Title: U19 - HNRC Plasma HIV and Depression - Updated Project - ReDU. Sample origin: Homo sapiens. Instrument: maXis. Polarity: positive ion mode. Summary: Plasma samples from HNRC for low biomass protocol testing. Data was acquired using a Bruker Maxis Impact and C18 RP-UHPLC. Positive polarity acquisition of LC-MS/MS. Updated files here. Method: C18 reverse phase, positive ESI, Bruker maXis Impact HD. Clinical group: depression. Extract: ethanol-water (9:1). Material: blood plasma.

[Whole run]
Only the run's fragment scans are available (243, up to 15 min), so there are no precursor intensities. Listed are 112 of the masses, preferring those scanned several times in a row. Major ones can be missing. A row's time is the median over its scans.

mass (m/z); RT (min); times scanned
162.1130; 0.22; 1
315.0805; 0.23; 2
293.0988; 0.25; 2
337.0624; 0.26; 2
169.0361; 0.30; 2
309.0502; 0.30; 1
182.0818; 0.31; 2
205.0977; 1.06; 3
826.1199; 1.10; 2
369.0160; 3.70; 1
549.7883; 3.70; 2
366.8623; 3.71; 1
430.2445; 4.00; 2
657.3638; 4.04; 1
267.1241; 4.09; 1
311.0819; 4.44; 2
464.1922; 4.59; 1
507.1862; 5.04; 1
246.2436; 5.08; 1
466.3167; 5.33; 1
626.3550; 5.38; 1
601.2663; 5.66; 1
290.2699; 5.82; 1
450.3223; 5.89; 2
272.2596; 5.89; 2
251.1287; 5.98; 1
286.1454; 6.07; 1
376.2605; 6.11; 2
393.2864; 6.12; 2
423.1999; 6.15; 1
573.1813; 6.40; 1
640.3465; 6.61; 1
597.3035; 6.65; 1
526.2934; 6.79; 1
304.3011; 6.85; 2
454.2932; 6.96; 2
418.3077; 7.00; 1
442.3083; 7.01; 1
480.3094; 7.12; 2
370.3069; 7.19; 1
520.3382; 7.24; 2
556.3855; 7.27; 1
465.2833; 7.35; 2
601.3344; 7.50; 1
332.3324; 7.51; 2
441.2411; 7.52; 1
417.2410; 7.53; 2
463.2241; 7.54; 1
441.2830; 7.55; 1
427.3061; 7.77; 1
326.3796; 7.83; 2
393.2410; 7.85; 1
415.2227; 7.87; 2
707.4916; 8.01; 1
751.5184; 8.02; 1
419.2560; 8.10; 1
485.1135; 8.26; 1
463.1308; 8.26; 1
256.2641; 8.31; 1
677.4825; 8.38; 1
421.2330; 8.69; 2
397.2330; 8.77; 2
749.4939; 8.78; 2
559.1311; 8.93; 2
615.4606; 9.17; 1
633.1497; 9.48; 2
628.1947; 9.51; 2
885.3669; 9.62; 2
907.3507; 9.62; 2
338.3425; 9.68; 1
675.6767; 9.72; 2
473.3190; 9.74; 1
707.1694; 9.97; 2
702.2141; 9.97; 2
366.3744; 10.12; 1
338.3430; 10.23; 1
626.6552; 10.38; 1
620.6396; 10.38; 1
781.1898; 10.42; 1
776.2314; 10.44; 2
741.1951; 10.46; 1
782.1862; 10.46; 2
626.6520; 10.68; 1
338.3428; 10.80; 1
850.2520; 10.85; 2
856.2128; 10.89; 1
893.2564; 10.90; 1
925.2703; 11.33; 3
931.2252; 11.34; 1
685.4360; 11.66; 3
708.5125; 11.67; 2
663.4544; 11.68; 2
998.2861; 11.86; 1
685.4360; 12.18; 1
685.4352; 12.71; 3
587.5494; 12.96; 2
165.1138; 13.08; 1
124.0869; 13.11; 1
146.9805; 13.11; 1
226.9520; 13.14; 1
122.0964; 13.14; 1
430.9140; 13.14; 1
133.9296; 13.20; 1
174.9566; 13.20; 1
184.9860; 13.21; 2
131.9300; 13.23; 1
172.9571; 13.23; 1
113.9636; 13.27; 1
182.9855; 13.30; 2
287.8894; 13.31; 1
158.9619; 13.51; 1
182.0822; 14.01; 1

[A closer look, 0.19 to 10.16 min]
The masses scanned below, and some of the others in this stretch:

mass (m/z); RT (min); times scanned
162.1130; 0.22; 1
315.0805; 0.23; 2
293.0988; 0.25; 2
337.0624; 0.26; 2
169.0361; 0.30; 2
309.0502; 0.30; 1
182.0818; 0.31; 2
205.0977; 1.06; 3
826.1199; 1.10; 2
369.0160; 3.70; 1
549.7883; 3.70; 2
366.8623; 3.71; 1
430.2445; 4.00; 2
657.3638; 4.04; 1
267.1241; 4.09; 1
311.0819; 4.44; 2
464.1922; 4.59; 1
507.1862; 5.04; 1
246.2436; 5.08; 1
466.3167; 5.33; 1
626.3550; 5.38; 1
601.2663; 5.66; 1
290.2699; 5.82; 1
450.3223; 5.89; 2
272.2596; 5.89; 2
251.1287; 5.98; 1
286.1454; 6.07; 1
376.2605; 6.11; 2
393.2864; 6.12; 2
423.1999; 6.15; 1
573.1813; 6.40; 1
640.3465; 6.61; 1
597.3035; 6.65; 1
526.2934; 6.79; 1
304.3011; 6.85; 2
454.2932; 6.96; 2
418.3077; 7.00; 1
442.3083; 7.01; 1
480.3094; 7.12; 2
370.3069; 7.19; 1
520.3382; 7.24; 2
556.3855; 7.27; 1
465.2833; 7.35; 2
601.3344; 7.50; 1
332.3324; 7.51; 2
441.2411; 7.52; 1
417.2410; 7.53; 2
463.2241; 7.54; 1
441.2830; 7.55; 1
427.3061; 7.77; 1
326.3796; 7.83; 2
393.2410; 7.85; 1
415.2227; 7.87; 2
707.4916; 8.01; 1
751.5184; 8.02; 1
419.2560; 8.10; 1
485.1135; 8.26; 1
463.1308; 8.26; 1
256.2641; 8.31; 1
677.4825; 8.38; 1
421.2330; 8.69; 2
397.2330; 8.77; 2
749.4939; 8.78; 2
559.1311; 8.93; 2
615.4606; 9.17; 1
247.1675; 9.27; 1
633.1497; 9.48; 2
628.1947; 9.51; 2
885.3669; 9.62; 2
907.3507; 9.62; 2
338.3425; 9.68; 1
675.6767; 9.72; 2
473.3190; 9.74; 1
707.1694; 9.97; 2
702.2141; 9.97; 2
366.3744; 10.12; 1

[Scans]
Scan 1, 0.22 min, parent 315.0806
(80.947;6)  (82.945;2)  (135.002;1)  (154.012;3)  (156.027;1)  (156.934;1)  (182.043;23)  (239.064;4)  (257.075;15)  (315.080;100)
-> C10H16N2O8, [M+Na]+: EDTA or an isomer (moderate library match). O=C(O)CN(CCN(CC(=O)O)CC(=O)O)CC(=O)O. Compound class: Organic acids and derivatives / Carboxylic acids and derivatives.
Peak assignments:
  154.012 C4H5NNaO4+
  156.027 C4H7NNaO4+
  182.043 C6H9NNaO4+
  315.080 C10H16N2NaO8+ (precursor)

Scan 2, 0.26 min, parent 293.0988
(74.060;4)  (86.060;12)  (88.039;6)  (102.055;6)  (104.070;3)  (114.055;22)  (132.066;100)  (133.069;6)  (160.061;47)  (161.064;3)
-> Elutes with scan 1, and together they fit one molecule, C10H16N2O8, as [M+Na]+ there and [M+H]+ here. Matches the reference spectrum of EDTA. Formula C10H16N2O8, ion [M+H]+, structure O=C(O)CN(CCN(CC(=O)O)CC(=O)O)CC(=O)O. Belongs to Organic acids and derivatives / Carboxylic acids and derivatives.
Peak assignments:
  74.060 C3H8NO+
  86.060 C4H8NO+
  88.039 C3H6NO2+
  102.055 C4H8NO2+
  104.070 C4H10NO2+
  114.055 C5H8NO2+
  132.066 C5H10NO3+
  160.061 C6H10NO4+ (*CCN(CC(=O)O)CC(=O)O)

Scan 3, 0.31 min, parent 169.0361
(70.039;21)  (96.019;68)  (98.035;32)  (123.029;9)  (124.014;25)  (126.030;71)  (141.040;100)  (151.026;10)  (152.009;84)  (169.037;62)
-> [M+H]+ of Uric acid (C5H4N4O3); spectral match. O=c1[nH]c(=O)[nH]c2[nH]c(=O)[nH]c12. Compound class: Organoheterocyclic compounds / Imidazopyrimidines.
Peak assignments:
  96.019 C3H2N3O+
  98.035 C3H4N3O+
  123.029 C4H3N4O+
  124.014 C4H2N3O2+
  126.030 C4H4N3O2+
  141.040 C4H5N4O2+
  151.026 C5H3N4O2+
  169.037 C5H5N4O3+ (precursor)

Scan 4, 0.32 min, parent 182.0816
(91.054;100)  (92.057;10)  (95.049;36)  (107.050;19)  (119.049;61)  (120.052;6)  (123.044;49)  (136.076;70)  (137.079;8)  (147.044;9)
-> Putatively Tyrosine (C9H11NO3, [M+H]+): NC(Cc1ccc(O)cc1)C(=O)O. Belongs to Organic acids and derivatives > Carboxylic acids and derivatives.
Peak assignments:
  91.054 C7H7+ benzyl/tropylium
  95.049 C6H7O+ (*c1ccc(O)cc1)
  107.050 C7H7O+ hydroxybenzyl
  119.049 C8H7O+
  123.044 C7H7O2+
  136.076 C8H10NO+ tyrosine immonium
  147.044 C9H7O2+

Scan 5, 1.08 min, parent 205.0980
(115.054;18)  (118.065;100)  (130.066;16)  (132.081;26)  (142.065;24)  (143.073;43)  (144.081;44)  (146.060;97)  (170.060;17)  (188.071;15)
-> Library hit: Tryptophan; C11H12N2O2; [M+H]+; NC(Cc1c[nH]c2ccccc12)C(=O)O. (Indoles and derivatives).
Peak assignments:
  115.054 C9H7+
  118.065 C8H8N+ (*c1c[nH]c2ccccc12)
  130.066 C9H8N+ indolylmethyl (quinolinium)
  132.081 C9H10N+ (*Cc1c[nH]c2ccccc12)
  142.065 C10H8N+
  144.081 C10H10N+
  146.060 C9H8NO+
  170.060 C11H8NO+
  188.071 C11H10NO2+

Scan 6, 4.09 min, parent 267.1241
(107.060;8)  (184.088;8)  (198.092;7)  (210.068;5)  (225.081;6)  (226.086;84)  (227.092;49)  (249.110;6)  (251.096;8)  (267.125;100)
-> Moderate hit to Nevirapine, Cc1ccnc2c1NC(=O)c1cccnc1N2C1CC1; C15H14N4O as [M+H]+. The formula is firmer than the structure. Compound class: Organonitrogen compounds.
Peak assignments:
  107.060 C6H7N2+
  184.088 C11H10N3+
  198.092 C13H12NO+
  210.068 C12H8N3O+
  227.092 C12H11N4O+
  267.125 C15H15N4O+ (precursor)

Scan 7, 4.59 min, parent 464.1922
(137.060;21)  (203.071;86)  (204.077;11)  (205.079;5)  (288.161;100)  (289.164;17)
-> C23H30NO9+; most likely C23H29NO9 as [M+H]+. No structure assigned. Confidence 0.97. Class: Organooxygen compounds.
Possible structures for C23H29NO9 [M+H]+ (probability):
  COc1cc(C=CC=CC(=O)N2CCCCC2)ccc1OC1OC(C(=O)O)C(O)C(O)C1O (in silico) 21%
  COc1ccc(C=CC=CC(=O)N2CCCCC2)cc1OC1OC(C(=O)O)C(O)C(O)C1O (in silico) 3%
  none of these 76%
Peak assignments:
  137.060 C8H9O2+
  203.071 C12H11O3+
  288.161 C17H22NO3+

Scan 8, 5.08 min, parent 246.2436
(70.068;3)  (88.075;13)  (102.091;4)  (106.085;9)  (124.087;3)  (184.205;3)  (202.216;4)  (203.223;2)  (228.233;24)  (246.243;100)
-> Ion formula C14H32NO2+; adduct and structure open. Confidence 1.00.
Peak assignments:
  184.205 C12H26N+
  202.216 C12H28NO+
  228.233 C14H30NO+
  246.243 C14H32NO2+ (precursor)

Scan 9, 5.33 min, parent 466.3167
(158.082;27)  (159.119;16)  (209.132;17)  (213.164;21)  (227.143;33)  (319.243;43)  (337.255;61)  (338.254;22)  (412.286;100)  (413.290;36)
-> Formula C26H43NO6, ion [M+H]+. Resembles glycocholic acid (CC(CCC(=O)NCC(=O)O)C1CCC2C3C(O)CC4CC(O)CCC4(C)C3CC(O)C12C) but not peak for peak; possibly an isomer. Ambiguous: glycohyocholic acid (CC(CCC(=O)NCC(=O)O)C1CCC2C3C(O)C(O)C4CC(O)CCC4(C)C3CCC12C) fits too. Compound class: Steroids and steroid derivatives.
Peak assignments:
  158.082 C7H12NO3+
  209.132 C16H17+
  213.164 C16H21+
  227.143 C16H19O+
  319.243 C24H31+
  337.255 C24H33O+
  338.254 C16H36NO6+
  412.286 C26H38NO3+

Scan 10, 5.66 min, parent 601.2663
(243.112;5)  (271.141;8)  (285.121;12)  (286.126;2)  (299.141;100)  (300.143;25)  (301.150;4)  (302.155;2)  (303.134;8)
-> Ion formula C33H37N4O7+; adduct and structure open. Confidence 0.95. Class: Tetrapyrroles and derivatives.
Peak assignments:
  243.112 C14H15N2O2+
  271.141 C11H19N4O4+
  301.150 C12H21N4O5+
  303.134 C16H19N2O4+

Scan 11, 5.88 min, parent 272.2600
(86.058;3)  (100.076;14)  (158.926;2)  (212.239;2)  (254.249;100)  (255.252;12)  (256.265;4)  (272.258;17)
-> C16H34NO2+; most likely C16H33NO2 as [M+H]+. No structure assigned. Confidence 0.81.
Possible structures for C16H33NO2 [M+H]+ (probability):
  CCCCCCCCCCCCN1CCOC(O)C1 (in silico) 11%
  none of these 89%
Peak assignments:
  100.076 C5H10NO+
  254.249 C16H32NO+
  272.258 C16H34NO2+ (precursor)

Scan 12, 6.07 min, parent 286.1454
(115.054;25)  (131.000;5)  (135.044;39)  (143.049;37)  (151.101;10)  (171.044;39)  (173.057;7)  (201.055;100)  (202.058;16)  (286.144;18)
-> C17H19NO3, seen as [M+H]+. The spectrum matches Piperine, O=C(C=CC=Cc1ccc2c(c1)OCO2)N1CCCCC1 (MSI level 2). Class: Alkaloids and derivatives.
Peak assignments:
  115.054 C9H7+
  135.044 C8H7O2+
  143.049 C10H7O+
  171.044 C11H7O2+
  201.055 C12H9O3+ (*C(=O)C=CC=Cc1ccc2c(c1)OCO2)
  286.144 C17H20NO3+ (precursor)

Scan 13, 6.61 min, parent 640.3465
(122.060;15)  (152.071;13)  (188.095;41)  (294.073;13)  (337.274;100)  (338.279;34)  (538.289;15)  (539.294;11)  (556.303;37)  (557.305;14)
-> C29H55NO12P+; most likely C29H54NO12P as [M+H]+. No structure assigned. Confidence 0.97. Class: Glycerophospholipids.
Possible structures for C29H54NO12P [M+H]+ (probability):
  CCCCCC=CCC=CCCCCCCCC(=O)OCC(O)COP(=O)(O)OCCNCC1(O)OCC(O)C(O)C1O 44%
  CCCCCC=CCC=CCCCCCCCC(=O)OC(CO)COP(=O)(O)OCCNCC1(O)OCC(O)C(O)C1O 27%
  Hexosyl LPE 18:2, CCCCCC=CCC=CCCCCCCCC(=O)OC(CO)COP(=O)(O)OCCNC1OC(CO)C(O)C(O)C1O 6%
  none of these 23%
Peak assignments:
  122.060 C7H8NO+
  152.071 C8H10NO2+
  294.073 C10H17NO7P+
  337.274 C21H37O3+
  556.303 C28H47NO8P+

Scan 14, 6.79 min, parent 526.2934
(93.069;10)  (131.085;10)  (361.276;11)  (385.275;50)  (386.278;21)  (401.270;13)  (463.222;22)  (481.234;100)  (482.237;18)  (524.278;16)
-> Lipid: LPE 22:6 (C27H44NO7P, [M+H]+).
Peak assignments:
  93.069 C7H9+
  131.085 C10H11+
  385.275 C25H37O3+
  463.222 C25H36O6P+
  481.234 C25H38O7P+

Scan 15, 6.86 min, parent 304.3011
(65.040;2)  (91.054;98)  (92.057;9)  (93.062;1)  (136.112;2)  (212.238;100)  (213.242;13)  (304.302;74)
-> [M]+ of C21H38N: Benzododecinium, CCCCCCCCCCCC[N+](C)(C)Cc1ccccc1, or an isomer much like it. Confidence 0.96. Class: Benzene and substituted derivatives.
Peak assignments:
  91.054 C7H7+
  212.238 C14H30N+
  304.302 C21H38N+ (precursor)

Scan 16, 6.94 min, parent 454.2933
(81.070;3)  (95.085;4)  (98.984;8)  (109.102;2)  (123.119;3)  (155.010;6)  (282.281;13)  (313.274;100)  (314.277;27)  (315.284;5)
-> Level 3: LPE 16:0 | C21H44NO7P | [M+H]+.
Peak assignments:
  95.085 C7H11+
  98.984 H4O4P+
  155.010 C3H8O5P+
  282.281 C18H36NO+
  313.274 C19H37O3+

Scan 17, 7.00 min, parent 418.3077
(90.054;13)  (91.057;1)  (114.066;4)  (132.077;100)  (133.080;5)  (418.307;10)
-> Low-mass fragments fit 90.054 C3H8NO2+. Candidate ion formulas, none certain: C24H40N3O3+, score 0.37. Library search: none.

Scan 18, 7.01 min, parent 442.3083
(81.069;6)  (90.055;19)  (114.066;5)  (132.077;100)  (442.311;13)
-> Ion formula probably C26H40N3O3+. Confidence 0.66. Class: Carboxylic acids and derivatives.
Peak assignments:
  81.069 C6H9+
  90.055 C3H8NO2+
  114.066 C4H8N3O+
  132.077 C4H10N3O2+
  442.311 C26H40N3O3+ (precursor)

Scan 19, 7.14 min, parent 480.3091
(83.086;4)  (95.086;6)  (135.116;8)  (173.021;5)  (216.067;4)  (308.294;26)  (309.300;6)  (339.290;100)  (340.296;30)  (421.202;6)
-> LPE 18:1, C23H46NO7P, [M+H]+; lysophosphatidylethanolamine by its class-specific fragments.
Peak assignments:
  83.086 C6H11+
  95.086 C7H11+
  135.116 C10H15+
  173.021 C3H10O6P+
  308.294 C20H38NO+
  339.290 C21H39O3+

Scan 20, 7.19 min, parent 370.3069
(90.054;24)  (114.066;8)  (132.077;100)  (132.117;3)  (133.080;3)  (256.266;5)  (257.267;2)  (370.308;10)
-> C20H40N3O3+; most likely C20H39N3O3 as [M+H]+. No structure assigned. Confidence 0.98. Class: Carboxylic acids and derivatives.
Peak assignments:
  90.054 C3H8NO2+
  114.066 C4H8N3O+
  132.077 C4H10N3O2+
  256.266 C16H34NO+
  370.308 C20H40N3O3+ (precursor)

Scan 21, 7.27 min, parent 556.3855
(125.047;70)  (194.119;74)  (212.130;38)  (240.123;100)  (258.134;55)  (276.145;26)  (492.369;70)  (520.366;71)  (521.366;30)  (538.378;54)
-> C30H54NO8+; most likely C30H53NO8 as [M+H]+. No structure assigned. Confidence 0.93.
Peak assignments:
  194.119 C11H16NO2+
  212.130 C11H18NO3+
  240.123 C12H18NO4+
  258.134 C12H20NO5+
  276.145 C12H22NO6+
  492.369 C29H50NO5+
  520.366 C30H50NO6+
  538.378 C30H52NO7+

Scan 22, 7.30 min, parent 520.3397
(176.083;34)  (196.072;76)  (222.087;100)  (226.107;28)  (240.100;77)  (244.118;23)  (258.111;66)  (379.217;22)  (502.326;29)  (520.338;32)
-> Neutral losses: H2O to 502.326. Candidate ion formulas, none certain: C28H46N3O6+, score 0.46. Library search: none.

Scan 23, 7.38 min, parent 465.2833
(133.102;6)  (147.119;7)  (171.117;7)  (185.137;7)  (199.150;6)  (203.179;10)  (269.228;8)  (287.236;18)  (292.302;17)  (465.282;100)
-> Low-mass fragments fit 171.117 C13H15+, 133.102 C10H13+. No confident formula. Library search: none.

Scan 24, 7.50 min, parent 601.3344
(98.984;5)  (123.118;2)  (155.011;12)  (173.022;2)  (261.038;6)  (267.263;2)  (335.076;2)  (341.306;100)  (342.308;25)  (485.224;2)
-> Probably LPI 18:0, C27H53O12P, as [M+H]+. Confidence 0.78.
Peak assignments:
  98.984 H4O4P+
  155.011 C3H8O5P+
  341.306 C21H41O3+

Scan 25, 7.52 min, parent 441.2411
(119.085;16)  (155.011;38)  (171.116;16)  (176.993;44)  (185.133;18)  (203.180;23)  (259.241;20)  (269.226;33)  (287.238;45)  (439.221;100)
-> Candidate ion formulas, none certain: C21H39NaO6P+, score 0.13. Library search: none.

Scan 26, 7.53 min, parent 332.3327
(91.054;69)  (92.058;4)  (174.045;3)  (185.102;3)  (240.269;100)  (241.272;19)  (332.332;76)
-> [M]+ of C23H42N: Benzyl-dimethyl-tetradecylammonium, CCCCCCCCCCCCCC[N+](C)(C)Cc1ccccc1, or an isomer much like it. Confidence 0.97. Class: Benzene and substituted derivatives.
Peak assignments:
  91.054 C7H7+
  240.269 C16H34N+
  332.332 C23H42N+ (precursor)

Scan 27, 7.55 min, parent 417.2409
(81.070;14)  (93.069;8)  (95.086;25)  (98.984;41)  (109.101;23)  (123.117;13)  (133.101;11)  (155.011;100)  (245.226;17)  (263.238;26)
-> Ion formula probably C21H38O6P+. Confidence 0.64.
Possible structures for C21H37O6P [M+H]+ (probability):
  CPA(18:2(9Z,12Z)/0:0), CCCCCC=CCC=CCCCCCCCC(=O)OCC1COP(=O)(O)O1 43%
  none of these 57%
Peak assignments:
  81.070 C6H9+
  93.069 C7H9+
  95.086 C7H11+
  98.984 H4O4P+
  109.101 C8H13+
  123.117 C9H15+
  133.101 C10H13+
  155.011 C3H8O5P+
  245.226 C18H29+
  263.238 C18H31O+

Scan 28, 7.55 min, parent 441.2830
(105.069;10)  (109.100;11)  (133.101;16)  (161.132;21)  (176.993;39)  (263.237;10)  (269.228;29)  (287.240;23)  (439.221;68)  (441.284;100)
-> Low-mass fragments fit 133.101 C10H13+. No confident formula. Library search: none.

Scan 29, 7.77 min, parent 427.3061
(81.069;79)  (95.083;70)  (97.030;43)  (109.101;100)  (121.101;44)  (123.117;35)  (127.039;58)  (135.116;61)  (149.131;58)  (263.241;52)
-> Ion formula probably C24H43O6+. Confidence 0.56.
Peak assignments:
  81.069 C6H9+
  97.030 C5H5O2+
  109.101 C8H13+
  121.101 C9H13+
  123.117 C9H15+
  127.039 C6H7O3+
  135.116 C10H15+
  149.131 C11H17+

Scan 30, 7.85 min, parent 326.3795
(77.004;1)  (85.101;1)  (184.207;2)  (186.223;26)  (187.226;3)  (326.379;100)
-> [M]+ of C22H48N: Didecyl-dimethylammonium, CCCCCCCCCC[N+](C)(C)CCCCCCCCCC, or an isomer much like it. Confidence 0.96. Class: Organonitrogen compounds.
Peak assignments:
  184.207 C12H26N+
  186.223 C12H28N+
  326.379 C22H48N+ (precursor)

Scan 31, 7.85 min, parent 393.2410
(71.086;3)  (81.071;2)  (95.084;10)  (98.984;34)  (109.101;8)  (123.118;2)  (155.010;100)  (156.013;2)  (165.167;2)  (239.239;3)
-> Ion formula C19H38O6P+; adduct and structure open. Confidence 0.99. Class: Glycerophospholipids.
Peak assignments:
  95.084 C7H11+
  98.984 H4O4P+
  109.101 C8H13+
  155.010 C3H8O5P+

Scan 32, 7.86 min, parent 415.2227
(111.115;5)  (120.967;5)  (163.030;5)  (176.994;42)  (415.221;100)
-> Ion formula probably C19H37NaO6P+.

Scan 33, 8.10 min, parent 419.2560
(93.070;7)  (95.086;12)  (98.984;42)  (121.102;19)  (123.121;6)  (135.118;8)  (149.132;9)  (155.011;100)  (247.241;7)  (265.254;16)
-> Ion formula probably C21H40O6P+. Confidence 0.76. Class: Glycerophospholipids.
Peak assignments:
  93.070 C7H9+
  95.086 C7H11+
  98.984 H4O4P+
  121.102 C9H13+
  135.118 C10H15+
  149.132 C11H17+
  155.011 C3H8O5P+
  247.241 C18H31+
  265.254 C18H33O+

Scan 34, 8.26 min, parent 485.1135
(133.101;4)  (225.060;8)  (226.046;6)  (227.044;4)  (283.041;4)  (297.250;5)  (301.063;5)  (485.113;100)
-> Ion formula C23H21F3N2NaO3S+; adduct and structure open. Another ion of the same compound would help confirm this. Confidence 0.90.

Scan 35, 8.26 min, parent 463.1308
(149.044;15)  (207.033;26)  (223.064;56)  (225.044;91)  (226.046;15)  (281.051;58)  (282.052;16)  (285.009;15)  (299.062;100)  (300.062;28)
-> No confident formula. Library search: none.

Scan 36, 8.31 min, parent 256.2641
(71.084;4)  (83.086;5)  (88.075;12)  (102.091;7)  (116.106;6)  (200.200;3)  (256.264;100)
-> [M+H]+ of C16H33NO; a weak lead is Palmitamide, CCCCCCCCCCCCCCCC(N)=O or something close to it. Confidence 0.64. Class: Fatty Acyls.
Possible structures for C16H33NO [M+H]+ (probability):
  Palmitamide, CCCCCCCCCCCCCCCC(N)=O 47%
  N-methylpentadecanamide, CCCCCCCCCCCCCCC(=O)NC 5%
  none of these 48%
Peak assignments:
  71.084 C5H11+
  83.086 C6H11+
  88.075 C4H10NO+
  102.091 C5H12NO+
  116.106 C6H14NO+
  200.200 C12H26NO+
  256.264 C16H34NO+ (precursor)

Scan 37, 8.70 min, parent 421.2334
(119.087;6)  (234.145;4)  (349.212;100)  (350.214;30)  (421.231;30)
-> Ion formula probably C18H39NaO7P+. This scan alone may not settle the call. Confidence 0.74.
Possible structures for C18H39O7P [M+Na]+ (probability):
  Tri(butoxyethyl)phosphate, CCCCOCCOP(=O)(OCCOCCCC)OCCOCCCC 11%
  none of these 89%

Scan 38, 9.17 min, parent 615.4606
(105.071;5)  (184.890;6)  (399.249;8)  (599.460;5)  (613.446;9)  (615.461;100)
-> Ion formula probably C36H64NaO6+. This scan alone may not settle the call.

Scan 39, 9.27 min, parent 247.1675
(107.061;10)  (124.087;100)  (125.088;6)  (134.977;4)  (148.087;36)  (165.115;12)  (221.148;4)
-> Ion formula probably C12H19N6+. Confidence 0.74.
Peak assignments:
  107.061 C6H7N2+
  124.087 C6H10N3+
  148.087 C8H10N3+
  165.115 C8H13N4+

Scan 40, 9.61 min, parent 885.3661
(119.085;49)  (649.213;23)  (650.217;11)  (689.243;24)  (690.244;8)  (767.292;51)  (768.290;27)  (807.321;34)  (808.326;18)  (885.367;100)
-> [M+H]+ of C53H58O8P2; best candidate, uncertain: CC(C)(c1ccccc1)c1ccc(OP2(=O)OCC3(CO2)COP(=O)(Oc2ccc(C(C)(C)c4ccccc4)cc2C(C)(C)c2ccccc2)OC3)c(C(C)(C)c2ccccc2)c1. Confidence 0.55.
Possible structures for C53H58O8P2 [M+H]+ (probability):
  CC(C)(c1ccccc1)c1ccc(OP2(=O)OCC3(CO2)COP(=O)(Oc2ccc(C(C)(C)c4ccccc4)cc2C(C)(C)c2ccccc2)OC3)c(C(C)(C)c2ccccc2)c1 55%
  none of these 45%
Peak assignments:
  119.085 C9H11+
  807.321 C47H53O8P2+
  885.367 C53H59O8P2+ (precursor)

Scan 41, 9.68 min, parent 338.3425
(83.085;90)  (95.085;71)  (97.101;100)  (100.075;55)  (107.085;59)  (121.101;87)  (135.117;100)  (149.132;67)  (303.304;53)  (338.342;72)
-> Ion formula C22H44NO+; adduct and structure open. Confidence 1.00. Class: Fatty Acyls.
Peak assignments:
  83.085 C6H11+
  95.085 C7H11+
  97.101 C7H13+
  100.075 C5H10NO+
  107.085 C8H11+
  121.101 C9H13+
  135.117 C10H15+
  149.132 C11H17+
  303.304 C22H39+
  338.342 C22H44NO+ (precursor)

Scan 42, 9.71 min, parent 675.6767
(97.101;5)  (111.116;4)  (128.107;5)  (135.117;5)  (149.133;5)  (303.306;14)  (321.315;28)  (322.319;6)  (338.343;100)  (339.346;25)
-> Ion formula C44H87N2O2+; adduct and structure open. Confidence 0.99. Class: Fatty Acyls.
Peak assignments:
  97.101 C7H13+
  111.116 C8H15+
  128.107 C7H14NO+
  135.117 C10H15+
  149.133 C11H17+
  303.306 C22H39+
  321.315 C22H41O+
  338.343 C22H44NO+

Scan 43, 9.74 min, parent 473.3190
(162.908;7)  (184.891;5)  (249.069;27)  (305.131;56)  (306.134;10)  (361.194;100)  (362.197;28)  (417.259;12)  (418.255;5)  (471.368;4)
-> C29H46O3P+; most likely C29H45O3P as [M+H]+. No structure assigned. Confidence 0.94. Class: Benzene and substituted derivatives.
Possible structures for C29H45O3P [M+H]+ (probability):
  CC(C)(C)c1ccc(OP(C)(=O)Oc2ccc(C(C)(C)C)cc2C(C)(C)C)c(C(C)(C)C)c1 25%
  bis(2,4-ditert-butylphenyl) methyl phosphite, COP(Oc1ccc(C(C)(C)C)cc1C(C)(C)C)Oc1ccc(C(C)(C)C)cc1C(C)(C)C 14%
  Cc1cc(C(C)(C)C)c(OP(O)Oc2ccc(C(C)(C)C)cc2C(C)(C)C)c(C(C)(C)C)c1 11%
  none of these 50%
Peak assignments:
  305.131 C17H22O3P+
  361.194 C21H30O3P+
  417.259 C25H38O3P+

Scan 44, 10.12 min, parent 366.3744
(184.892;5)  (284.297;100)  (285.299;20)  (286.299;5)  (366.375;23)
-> [M+H]+ of C24H47NO; a weak lead is N-cyclohexyloctadecanamide, CCCCCCCCCCCCCCCCCC(=O)NC1CCCCC1 or something close to it. Confidence 0.66.
Peak assignments:
  284.297 C18H38NO+
  366.375 C24H48NO+ (precursor)

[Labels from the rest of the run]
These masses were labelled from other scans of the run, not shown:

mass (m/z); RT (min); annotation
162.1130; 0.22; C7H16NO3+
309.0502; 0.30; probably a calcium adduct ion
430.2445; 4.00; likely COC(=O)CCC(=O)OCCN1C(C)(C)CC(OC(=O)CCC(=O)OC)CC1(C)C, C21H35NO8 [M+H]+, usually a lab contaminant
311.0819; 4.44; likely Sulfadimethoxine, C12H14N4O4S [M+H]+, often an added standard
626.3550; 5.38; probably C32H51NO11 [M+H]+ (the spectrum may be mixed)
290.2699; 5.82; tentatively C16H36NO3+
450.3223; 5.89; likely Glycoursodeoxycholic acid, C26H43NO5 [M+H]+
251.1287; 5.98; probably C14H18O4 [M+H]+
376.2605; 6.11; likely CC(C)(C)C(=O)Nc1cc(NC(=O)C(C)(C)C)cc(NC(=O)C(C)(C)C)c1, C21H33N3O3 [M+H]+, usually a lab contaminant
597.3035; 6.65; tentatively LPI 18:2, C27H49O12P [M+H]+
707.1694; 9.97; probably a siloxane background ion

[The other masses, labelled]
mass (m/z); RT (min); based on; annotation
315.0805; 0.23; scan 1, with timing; probably [M+Na]+ of the molecule that gives 293.0988 (putatively EDTA), usually a lab contaminant
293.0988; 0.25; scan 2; putatively EDTA, C10H16N2O8 [M+H]+, usually a lab contaminant
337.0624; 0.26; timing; probably [M+2Na-H]+ of the molecule that gives 293.0988 (putatively EDTA), usually a lab contaminant
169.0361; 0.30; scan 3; putatively Uric acid, C5H4N4O3 [M+H]+
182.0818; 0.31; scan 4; putatively Tyrosine, C9H11NO3 [M+H]+
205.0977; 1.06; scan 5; putatively Tryptophan, C11H12N2O2 [M+H]+
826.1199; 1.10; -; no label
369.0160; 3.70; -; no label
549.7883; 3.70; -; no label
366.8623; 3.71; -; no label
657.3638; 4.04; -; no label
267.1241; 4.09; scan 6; tentatively Nevirapine or an isomer, C15H14N4O [M+H]+
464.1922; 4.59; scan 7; probably C23H29NO9 [M+H]+
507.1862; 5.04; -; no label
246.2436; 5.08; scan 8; C14H32NO2+
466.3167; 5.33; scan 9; tentatively glycocholic acid or an isomer, C26H43NO6 [M+H]+
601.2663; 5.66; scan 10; C33H37N4O7+
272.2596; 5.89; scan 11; probably C16H33NO2 [M+H]+
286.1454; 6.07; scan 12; putatively Piperine, C17H19NO3 [M+H]+
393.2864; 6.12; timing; probably [M+NH4]+ of the molecule that gives 376.2605 (C21H33N3O3), usually a lab contaminant
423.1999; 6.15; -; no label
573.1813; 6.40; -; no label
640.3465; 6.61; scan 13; probably C29H54NO12P [M+H]+
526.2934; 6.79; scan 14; LPE 22:6, C27H44NO7P [M+H]+
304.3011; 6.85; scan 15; Benzododecinium or an isomer, C21H38N [M]+, usually a lab contaminant
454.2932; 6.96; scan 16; LPE 16:0, C21H44NO7P [M+H]+
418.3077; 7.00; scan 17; no label
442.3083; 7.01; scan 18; tentatively C26H40N3O3+
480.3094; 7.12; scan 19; LPE 18:1, C23H46NO7P [M+H]+
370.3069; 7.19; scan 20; probably C20H39N3O3 [M+H]+
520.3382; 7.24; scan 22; no label
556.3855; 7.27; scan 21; probably C30H53NO8 [M+H]+
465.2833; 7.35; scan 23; no label
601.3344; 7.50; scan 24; likely LPI 18:0, C27H53O12P [M+H]+
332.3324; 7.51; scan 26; Benzyl-dimethyl-tetradecylammonium or an isomer, C23H42N [M]+, usually a lab contaminant
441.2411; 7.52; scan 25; no label
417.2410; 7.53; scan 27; tentatively C21H38O6P+
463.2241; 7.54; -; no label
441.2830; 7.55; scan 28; no label
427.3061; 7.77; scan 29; tentatively C24H43O6+
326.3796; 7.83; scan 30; Didecyl-dimethylammonium or an isomer, C22H48N [M]+, usually a lab contaminant
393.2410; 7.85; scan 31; C19H38O6P+
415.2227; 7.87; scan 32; tentatively C19H37NaO6P+
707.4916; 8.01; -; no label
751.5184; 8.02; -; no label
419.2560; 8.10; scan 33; tentatively C21H40O6P+
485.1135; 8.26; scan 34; probably C23H21F3N2NaO3S+
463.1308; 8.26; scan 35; no label
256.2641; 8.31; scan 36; tentatively Palmitamide or an isomer, C16H33NO [M+H]+, usually a lab contaminant
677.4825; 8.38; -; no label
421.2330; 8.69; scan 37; tentatively C18H39NaO7P+
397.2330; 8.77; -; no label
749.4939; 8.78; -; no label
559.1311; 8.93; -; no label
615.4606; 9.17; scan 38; tentatively C36H64NaO6+
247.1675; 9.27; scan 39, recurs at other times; tentatively C12H19N6+ (perhaps background, or a peak's tail)
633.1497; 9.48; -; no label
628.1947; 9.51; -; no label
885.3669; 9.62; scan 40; tentatively CC(C)(c1ccccc1)c1ccc(OP2(=O)OCC3(CO2)COP(=O)(Oc2ccc(C(C)(C)c4ccccc4)cc2C(C)(C)c2ccccc2)OC3)c(C(C)(C)c2ccccc2)c1, C53H58O8P2 [M+H]+, usually a lab contaminant
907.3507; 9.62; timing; probably [M+Na]+ of the molecule that gives 885.3669 (C53H58O8P2), usually a lab contaminant
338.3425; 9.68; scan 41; C22H44NO+
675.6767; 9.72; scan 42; C44H87N2O2+
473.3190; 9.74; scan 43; probably C29H45O3P [M+H]+
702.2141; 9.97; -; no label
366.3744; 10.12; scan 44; tentatively N-cyclohexyloctadecanamide or an isomer, C24H47NO [M+H]+, usually a lab contaminant

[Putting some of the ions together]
- At 0.25 min, 3 masses probably come from one molecule, putatively EDTA (C10H16N2O8), usually a lab contaminant: 293.0988 [M+H]+, 315.0805 [M+Na]+ and 337.0624 [M+2Na-H]+.
- At 6.11 min, 2 masses probably come from one molecule, likely CC(C)(C)C(=O)Nc1cc(NC(=O)C(C)(C)C)cc(NC(=O)C(C)(C)C)c1 (C21H33N3O3), usually a lab contaminant: 376.2605 [M+H]+ and 393.2864 [M+NH4]+.
- At 9.62 min, 2 masses probably come from one molecule, tentatively CC(C)(c1ccccc1)c1ccc(OP2(=O)OCC3(CO2)COP(=O)(Oc2ccc(C(C)(C)c4ccccc4)cc2C(C)(C)c2ccccc2)OC3)c(C(C)(C)c2ccccc2)c1 (C53H58O8P2), usually a lab contaminant: 885.3669 [M+H]+ and 907.3507 [M+Na]+.